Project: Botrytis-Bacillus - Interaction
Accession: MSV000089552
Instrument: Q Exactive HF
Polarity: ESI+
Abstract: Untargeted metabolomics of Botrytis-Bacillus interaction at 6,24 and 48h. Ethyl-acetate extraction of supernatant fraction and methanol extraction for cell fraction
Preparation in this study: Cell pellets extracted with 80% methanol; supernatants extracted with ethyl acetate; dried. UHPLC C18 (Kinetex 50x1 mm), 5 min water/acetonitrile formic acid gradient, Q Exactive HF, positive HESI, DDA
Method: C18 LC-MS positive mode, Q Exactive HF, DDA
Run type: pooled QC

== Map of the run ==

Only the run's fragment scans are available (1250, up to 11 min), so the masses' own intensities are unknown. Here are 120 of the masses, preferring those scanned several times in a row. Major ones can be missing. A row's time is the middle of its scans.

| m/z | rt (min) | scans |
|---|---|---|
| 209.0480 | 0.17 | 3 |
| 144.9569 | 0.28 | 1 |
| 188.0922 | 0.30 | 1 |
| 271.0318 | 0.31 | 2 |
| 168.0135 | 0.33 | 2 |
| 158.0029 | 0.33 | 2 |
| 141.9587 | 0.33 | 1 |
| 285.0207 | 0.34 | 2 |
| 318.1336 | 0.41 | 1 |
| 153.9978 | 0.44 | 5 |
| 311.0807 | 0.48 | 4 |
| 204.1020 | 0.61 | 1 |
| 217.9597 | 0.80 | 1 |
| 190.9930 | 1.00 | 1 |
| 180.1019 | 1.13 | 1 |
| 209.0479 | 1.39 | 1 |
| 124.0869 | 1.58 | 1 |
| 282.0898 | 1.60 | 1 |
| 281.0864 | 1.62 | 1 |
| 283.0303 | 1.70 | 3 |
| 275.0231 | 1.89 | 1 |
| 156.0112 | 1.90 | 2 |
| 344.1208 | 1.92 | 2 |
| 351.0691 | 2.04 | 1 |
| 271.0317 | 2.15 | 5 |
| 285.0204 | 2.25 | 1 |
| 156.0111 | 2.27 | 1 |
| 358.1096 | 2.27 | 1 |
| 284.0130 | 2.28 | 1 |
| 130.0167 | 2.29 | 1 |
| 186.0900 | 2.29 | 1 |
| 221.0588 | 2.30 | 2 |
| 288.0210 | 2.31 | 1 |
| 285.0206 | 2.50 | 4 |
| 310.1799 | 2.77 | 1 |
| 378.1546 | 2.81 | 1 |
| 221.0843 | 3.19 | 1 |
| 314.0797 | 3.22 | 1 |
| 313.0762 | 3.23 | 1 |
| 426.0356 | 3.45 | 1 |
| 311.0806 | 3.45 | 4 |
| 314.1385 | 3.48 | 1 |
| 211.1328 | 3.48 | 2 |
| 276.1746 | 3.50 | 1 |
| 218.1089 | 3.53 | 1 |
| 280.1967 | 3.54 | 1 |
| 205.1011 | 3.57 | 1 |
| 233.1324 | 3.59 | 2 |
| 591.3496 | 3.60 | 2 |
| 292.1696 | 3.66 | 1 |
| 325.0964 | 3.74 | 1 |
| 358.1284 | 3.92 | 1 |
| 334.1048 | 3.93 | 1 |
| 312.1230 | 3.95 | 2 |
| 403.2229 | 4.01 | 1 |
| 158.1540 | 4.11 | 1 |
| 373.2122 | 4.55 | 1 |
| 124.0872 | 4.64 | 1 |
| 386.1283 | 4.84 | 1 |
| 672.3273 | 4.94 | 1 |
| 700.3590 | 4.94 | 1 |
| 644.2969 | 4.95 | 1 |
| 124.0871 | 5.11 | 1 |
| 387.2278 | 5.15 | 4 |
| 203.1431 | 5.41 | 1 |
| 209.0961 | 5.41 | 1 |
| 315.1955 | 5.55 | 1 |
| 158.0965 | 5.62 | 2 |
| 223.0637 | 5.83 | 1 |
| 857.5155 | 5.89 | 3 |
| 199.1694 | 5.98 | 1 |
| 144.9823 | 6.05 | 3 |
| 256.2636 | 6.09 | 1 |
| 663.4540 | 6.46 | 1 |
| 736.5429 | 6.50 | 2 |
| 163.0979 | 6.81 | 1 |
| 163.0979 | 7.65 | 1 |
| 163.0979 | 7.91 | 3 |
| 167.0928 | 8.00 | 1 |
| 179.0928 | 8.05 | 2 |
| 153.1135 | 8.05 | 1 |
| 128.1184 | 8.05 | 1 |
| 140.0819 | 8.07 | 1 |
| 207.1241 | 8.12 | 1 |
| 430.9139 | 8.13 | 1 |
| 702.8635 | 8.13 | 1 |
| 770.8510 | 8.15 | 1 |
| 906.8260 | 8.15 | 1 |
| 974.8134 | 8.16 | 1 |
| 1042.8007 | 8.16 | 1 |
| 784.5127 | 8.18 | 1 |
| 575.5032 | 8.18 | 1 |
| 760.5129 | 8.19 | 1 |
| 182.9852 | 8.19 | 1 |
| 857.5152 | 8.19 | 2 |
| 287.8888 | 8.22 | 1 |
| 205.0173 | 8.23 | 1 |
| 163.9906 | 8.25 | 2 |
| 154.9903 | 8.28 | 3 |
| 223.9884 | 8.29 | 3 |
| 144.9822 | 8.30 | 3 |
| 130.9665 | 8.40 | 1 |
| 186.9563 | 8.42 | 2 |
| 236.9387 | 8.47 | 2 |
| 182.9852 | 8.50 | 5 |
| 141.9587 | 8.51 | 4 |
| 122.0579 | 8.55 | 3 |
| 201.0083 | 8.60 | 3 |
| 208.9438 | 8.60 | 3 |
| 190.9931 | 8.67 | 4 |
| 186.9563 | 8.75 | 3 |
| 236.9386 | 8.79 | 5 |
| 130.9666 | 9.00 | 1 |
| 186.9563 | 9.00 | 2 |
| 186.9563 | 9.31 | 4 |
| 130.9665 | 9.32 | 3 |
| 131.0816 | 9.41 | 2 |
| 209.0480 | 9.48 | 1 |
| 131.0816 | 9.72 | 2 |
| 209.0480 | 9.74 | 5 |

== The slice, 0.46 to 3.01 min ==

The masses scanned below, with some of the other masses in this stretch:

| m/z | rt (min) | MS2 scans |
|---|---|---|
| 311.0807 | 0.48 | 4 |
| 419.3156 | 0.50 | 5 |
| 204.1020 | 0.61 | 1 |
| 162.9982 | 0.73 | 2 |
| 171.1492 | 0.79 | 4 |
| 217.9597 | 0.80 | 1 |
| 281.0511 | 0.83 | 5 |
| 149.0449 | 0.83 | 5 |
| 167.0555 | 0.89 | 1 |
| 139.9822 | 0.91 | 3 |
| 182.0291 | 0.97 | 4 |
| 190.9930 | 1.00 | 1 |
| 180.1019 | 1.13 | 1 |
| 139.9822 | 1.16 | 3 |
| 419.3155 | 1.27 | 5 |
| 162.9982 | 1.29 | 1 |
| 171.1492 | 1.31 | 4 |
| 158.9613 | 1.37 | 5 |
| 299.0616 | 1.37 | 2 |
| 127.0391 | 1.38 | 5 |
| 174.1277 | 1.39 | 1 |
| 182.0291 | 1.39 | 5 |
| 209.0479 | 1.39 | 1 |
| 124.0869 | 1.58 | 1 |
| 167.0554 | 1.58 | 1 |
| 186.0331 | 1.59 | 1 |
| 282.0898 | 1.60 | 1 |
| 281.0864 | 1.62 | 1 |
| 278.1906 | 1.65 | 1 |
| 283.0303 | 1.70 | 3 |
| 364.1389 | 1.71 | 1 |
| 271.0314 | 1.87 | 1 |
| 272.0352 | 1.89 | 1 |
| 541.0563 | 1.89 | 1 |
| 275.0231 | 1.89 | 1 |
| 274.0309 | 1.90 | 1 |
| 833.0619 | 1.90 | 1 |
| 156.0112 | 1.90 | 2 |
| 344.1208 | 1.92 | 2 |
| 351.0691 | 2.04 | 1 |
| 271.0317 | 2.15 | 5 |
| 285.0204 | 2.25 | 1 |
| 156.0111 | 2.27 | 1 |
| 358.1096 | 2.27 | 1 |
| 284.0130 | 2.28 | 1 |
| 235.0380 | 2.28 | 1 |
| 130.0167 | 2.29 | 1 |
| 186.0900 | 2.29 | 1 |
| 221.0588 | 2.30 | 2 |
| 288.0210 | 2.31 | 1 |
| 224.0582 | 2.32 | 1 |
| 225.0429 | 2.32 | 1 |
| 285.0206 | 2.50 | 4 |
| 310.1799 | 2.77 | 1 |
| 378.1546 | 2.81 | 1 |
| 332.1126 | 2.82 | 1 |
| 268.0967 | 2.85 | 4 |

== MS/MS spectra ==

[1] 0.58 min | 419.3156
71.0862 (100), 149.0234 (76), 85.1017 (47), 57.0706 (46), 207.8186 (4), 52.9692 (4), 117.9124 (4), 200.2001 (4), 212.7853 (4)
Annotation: Ion C26H43O4+, likely [M+H]+ of C26H42O4; structure open.
Peaks:
  57.0706: C4H9+
  71.0862: C5H11+
  85.1017: C6H13+
  149.0234: C8H5O3+

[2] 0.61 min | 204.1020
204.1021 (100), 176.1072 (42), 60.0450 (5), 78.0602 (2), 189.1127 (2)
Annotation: Ion C12H14NO2+, likely [M+H]+ of C12H13NO2; structure open.
Peaks:
  60.0450: C2H6NO+
  176.1072: C11H14NO+
  204.1021: C12H14NO2+ (precursor)

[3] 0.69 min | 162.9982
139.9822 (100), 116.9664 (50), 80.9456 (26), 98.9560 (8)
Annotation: Likely inorganic or metal-containing ion.

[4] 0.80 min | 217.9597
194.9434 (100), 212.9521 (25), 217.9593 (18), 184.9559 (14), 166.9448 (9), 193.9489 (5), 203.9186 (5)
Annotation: Likely inorganic or metal-containing ion.

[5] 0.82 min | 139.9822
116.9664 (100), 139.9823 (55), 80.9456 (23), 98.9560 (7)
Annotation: Likely inorganic or metal-containing ion.

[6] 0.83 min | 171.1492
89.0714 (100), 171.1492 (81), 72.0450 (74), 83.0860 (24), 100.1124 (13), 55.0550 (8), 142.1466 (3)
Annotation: Ion C9H19N2O+, likely [M+H]+ of C9H18N2O; structure open.
Peaks:
  55.0550: C4H7+
  72.0450: C3H6NO+
  83.0860: C6H11+
  89.0714: C3H9N2O+
  100.1124: C6H14N+
  171.1492: C9H19N2O+ (precursor)
Structure candidates for C9H18N2O [M+H]+, most likely first:
  3-Cyclohexyl-1,1-dimethylurea, CN(C)C(=O)NC1CCCCC1: 0.28
  other: 0.72

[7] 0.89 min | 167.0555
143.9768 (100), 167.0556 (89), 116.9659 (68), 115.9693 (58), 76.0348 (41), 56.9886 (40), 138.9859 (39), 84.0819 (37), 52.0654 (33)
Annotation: Likely inorganic or metal-containing ion. A better scan would help confirm this.

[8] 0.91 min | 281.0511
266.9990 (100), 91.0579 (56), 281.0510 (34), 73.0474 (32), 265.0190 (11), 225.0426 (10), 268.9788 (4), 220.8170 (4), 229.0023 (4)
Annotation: Likely siloxane background ion.

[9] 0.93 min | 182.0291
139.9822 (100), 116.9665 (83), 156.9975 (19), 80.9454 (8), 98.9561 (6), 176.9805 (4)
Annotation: Likely inorganic or metal-containing ion.

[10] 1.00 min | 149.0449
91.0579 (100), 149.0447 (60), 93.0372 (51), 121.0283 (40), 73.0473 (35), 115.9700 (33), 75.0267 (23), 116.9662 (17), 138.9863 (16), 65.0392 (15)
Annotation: No confident match or formula.

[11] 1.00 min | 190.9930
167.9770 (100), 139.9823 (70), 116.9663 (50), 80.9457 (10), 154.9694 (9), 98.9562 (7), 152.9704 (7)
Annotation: Likely inorganic or metal-containing ion.

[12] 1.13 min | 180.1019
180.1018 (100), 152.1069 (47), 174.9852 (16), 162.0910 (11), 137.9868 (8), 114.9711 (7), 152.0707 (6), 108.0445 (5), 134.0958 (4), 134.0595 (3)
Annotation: Ion C10H14NO2+, likely [M+H]+ of C10H13NO2; structure open.
Peaks:
  108.0445: C6H6NO+
  134.0595: C8H8NO+
  134.0958: C9H12N+
  152.0707: C8H10NO2+
  152.1069: C9H14NO+
  162.0910: C10H12NO+
  180.1018: C10H14NO2+ (precursor)

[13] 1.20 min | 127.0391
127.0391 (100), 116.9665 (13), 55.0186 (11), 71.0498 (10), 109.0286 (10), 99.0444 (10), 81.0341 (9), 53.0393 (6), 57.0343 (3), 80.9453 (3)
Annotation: Composition C6H7O3+; not identified further.
Peaks:
  53.0393: C4H5+
  55.0186: C3H3O+
  57.0343: C3H5O+
  71.0498: C4H7O+
  81.0341: C5H5O+
  99.0444: C5H7O2+
  109.0286: C6H5O2+
  127.0391: C6H7O3+ (precursor)

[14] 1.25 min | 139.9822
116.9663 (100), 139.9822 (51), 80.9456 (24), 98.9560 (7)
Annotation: Likely inorganic or metal-containing ion.

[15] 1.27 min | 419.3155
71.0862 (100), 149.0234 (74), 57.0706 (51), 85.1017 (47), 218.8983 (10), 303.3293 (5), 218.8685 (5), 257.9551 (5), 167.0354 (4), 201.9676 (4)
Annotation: Ion C26H43O4+, likely [M+H]+ of C26H42O4; structure open.
Peaks:
  57.0706: C4H9+
  71.0862: C5H11+
  85.1017: C6H13+
  149.0234: C8H5O3+

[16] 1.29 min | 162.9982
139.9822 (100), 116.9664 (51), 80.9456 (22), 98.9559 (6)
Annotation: Likely inorganic or metal-containing ion.

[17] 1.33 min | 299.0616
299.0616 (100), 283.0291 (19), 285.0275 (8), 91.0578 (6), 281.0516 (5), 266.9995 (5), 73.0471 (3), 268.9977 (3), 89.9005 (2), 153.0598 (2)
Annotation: Likely metal adduct ion.

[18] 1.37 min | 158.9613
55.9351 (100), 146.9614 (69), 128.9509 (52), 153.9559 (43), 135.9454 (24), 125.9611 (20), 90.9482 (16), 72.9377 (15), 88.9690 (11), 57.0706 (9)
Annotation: Likely salt cluster ion.

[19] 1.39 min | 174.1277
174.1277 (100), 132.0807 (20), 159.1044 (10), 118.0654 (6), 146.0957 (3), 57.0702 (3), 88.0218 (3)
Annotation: Tentatively 2,2,4-Trimethyl-1,2-dihydroquinoline, CC1=CC(C)(C)Nc2ccccc21 (C12H15N, [M+H]+).
Peaks:
  57.0702: C4H9+
  118.0654: C8H8N+
  132.0807: C9H10N+
  159.1044: C11H13N+•
  174.1277: C12H16N+ (precursor)
Structure candidates for C12H15N [M+H]+, most likely first:
  2,2,4-Trimethyl-1,2-dihydroquinoline, CC1=CC(C)(C)Nc2ccccc21: 0.55
  other: 0.45

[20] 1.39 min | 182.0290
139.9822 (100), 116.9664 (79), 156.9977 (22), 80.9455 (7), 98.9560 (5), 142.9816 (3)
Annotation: Likely inorganic or metal-containing ion.

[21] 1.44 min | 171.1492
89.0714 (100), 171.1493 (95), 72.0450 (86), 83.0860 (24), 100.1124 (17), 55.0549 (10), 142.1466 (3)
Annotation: Ion C9H19N2O+, likely [M+H]+ of C9H18N2O; structure open.
Peaks:
  55.0549: C4H7+
  72.0450: C3H6NO+
  83.0860: C6H11+
  89.0714: C3H9N2O+
  100.1124: C6H14N+
  171.1493: C9H19N2O+ (precursor)
Structure candidates for C9H18N2O [M+H]+, most likely first:
  3-Cyclohexyl-1,1-dimethylurea, CN(C)C(=O)NC1CCCCC1: 0.28
  other: 0.72

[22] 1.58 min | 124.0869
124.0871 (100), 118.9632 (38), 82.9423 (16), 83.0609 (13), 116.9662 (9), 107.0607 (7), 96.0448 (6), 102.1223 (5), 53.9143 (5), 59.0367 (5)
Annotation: Composition C6H10N3+; not identified further.

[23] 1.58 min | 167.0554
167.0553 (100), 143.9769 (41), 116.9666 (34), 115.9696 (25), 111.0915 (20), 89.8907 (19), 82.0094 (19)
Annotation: Likely inorganic or metal-containing ion. A better scan would help confirm this.

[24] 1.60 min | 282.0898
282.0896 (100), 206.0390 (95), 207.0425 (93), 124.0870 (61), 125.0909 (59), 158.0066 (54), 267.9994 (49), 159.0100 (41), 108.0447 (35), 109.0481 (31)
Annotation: Low-mass fragments fit 124.0870 C6H10N3+, 108.0447 C6H6NO+.

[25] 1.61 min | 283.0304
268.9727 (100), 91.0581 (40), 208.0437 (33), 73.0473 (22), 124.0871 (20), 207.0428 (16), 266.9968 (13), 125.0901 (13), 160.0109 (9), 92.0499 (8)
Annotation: Likely inorganic or metal-containing ion. A better scan would help confirm this.

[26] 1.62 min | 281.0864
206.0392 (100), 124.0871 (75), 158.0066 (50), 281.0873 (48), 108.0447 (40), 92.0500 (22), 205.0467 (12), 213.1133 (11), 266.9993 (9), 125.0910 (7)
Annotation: Low-mass fragments fit 124.0871 C6H10N3+, 108.0447 C6H6NO+.

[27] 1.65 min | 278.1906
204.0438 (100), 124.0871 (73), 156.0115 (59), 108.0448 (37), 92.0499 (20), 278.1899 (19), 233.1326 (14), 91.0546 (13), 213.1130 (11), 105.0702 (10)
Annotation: Composition C20H24N+; not identified further. Some main peaks are unassigned, so the spectrum may be mixed.

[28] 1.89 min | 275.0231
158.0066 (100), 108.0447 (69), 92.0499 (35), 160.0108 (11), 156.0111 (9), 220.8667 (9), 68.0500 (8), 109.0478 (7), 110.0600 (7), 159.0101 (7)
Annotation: Ranked ion formulas (unconfirmed): C11H7N4O3S+ 0.62. The first would be C11H6N4O3S as [M+H]+. Low-mass fragments fit 68.0500 C4H6N+.

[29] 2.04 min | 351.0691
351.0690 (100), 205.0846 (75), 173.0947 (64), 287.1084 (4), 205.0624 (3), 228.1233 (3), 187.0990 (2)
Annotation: No confident match or formula.

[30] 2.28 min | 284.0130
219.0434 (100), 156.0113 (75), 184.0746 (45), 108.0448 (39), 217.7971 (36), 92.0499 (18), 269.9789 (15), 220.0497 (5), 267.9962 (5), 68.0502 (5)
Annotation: Not annotated.

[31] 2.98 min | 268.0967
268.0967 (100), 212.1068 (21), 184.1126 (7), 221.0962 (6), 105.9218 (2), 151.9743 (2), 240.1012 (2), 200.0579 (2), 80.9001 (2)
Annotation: Composition C16H14NO3+; not identified further. Likely class: Coumarins and derivatives.
Peaks:
  184.1126: C13H14N+
  212.1068: C14H14NO+
  268.0967: C16H14NO3+ (precursor)

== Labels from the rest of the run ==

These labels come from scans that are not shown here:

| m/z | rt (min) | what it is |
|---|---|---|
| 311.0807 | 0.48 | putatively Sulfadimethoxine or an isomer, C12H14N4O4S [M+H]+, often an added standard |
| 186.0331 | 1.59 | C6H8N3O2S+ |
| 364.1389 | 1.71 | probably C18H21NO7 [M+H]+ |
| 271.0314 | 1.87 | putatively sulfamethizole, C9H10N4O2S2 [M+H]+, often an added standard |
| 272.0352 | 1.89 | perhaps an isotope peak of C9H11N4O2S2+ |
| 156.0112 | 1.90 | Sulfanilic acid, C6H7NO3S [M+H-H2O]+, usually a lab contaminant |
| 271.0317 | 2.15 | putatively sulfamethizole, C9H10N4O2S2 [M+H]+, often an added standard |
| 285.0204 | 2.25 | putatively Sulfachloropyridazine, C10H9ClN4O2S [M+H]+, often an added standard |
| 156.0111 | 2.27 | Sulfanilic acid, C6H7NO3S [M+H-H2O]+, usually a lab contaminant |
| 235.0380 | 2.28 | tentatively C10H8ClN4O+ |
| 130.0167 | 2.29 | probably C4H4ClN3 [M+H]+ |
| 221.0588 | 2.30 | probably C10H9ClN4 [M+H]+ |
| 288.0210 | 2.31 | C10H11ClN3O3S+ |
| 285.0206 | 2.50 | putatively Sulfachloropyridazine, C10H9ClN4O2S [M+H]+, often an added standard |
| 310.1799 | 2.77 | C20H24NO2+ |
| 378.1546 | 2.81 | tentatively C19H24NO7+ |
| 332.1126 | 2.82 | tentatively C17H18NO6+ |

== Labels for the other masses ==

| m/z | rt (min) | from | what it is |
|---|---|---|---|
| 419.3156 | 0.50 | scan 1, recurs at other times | probably C26H42O4 [M+H]+ (perhaps background, or a peak's tail) |
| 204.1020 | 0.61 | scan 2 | probably C12H13NO2 [M+H]+ |
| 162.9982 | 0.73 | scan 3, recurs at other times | probably an inorganic or metal-containing ion (perhaps background, or a peak's tail) |
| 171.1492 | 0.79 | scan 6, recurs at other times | probably C9H18N2O [M+H]+ (perhaps background, or a peak's tail) |
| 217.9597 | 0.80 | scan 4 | probably an inorganic or metal-containing ion |
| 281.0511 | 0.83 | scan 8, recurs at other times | probably a siloxane background ion (perhaps background, or a peak's tail) |
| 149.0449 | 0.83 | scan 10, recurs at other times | unknown (perhaps background, or a peak's tail) |
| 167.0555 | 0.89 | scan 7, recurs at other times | probably an inorganic or metal-containing ion (perhaps background, or a peak's tail) |
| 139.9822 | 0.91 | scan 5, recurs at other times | probably an inorganic or metal-containing ion (perhaps background, or a peak's tail) |
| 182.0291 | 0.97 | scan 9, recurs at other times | probably an inorganic or metal-containing ion (perhaps background, or a peak's tail) |
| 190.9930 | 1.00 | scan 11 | probably an inorganic or metal-containing ion |
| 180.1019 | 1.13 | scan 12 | probably C10H13NO2 [M+H]+ |
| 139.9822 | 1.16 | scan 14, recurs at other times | probably an inorganic or metal-containing ion (perhaps background, or a peak's tail) |
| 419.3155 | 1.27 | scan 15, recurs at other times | probably C26H42O4 [M+H]+ (perhaps background, or a peak's tail) |
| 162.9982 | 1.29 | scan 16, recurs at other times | probably an inorganic or metal-containing ion (perhaps background, or a peak's tail) |
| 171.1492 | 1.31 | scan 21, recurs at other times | probably C9H18N2O [M+H]+ (perhaps background, or a peak's tail) |
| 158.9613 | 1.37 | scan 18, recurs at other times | probably a salt cluster ion (perhaps background, or a peak's tail) |
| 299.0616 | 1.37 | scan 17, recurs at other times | probably a metal adduct ion (perhaps background, or a peak's tail) |
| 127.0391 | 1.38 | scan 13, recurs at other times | C6H7O3+ (perhaps background, or a peak's tail) |
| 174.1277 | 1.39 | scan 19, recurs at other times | tentatively 2,2,4-Trimethyl-1,2-dihydroquinoline, C12H15N [M+H]+, usually a lab contaminant (perhaps background, or a peak's tail) |
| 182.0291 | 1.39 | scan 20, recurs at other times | probably an inorganic or metal-containing ion (perhaps background, or a peak's tail) |
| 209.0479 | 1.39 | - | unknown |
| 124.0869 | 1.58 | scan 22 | probably C6H10N3+ |
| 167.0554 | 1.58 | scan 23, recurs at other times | probably an inorganic or metal-containing ion (perhaps background, or a peak's tail) |
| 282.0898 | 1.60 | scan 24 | unknown |
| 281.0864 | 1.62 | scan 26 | unknown |
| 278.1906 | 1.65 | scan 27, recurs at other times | probably C20H24N+ (the spectrum may be mixed) (perhaps background, or a peak's tail) |
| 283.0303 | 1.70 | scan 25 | probably an inorganic or metal-containing ion |
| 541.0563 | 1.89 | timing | probably [2M+H]+ of the molecule that gives 271.0314 (putatively sulfamethizole), often an added standard |
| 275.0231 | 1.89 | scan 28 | unknown |
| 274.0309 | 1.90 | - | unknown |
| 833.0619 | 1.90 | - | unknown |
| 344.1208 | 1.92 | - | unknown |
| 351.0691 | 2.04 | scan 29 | unknown |
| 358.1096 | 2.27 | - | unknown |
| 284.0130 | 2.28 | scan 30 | unknown |
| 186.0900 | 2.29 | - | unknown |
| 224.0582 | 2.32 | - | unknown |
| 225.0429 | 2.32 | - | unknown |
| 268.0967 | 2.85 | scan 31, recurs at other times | C16H14NO3+ (perhaps background, or a peak's tail) |

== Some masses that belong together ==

- At 1.87 min, 2 masses probably come from one molecule, putatively sulfamethizole (C9H10N4O2S2), often an added standard: 271.0314 [M+H]+ and 541.0563 [2M+H]+.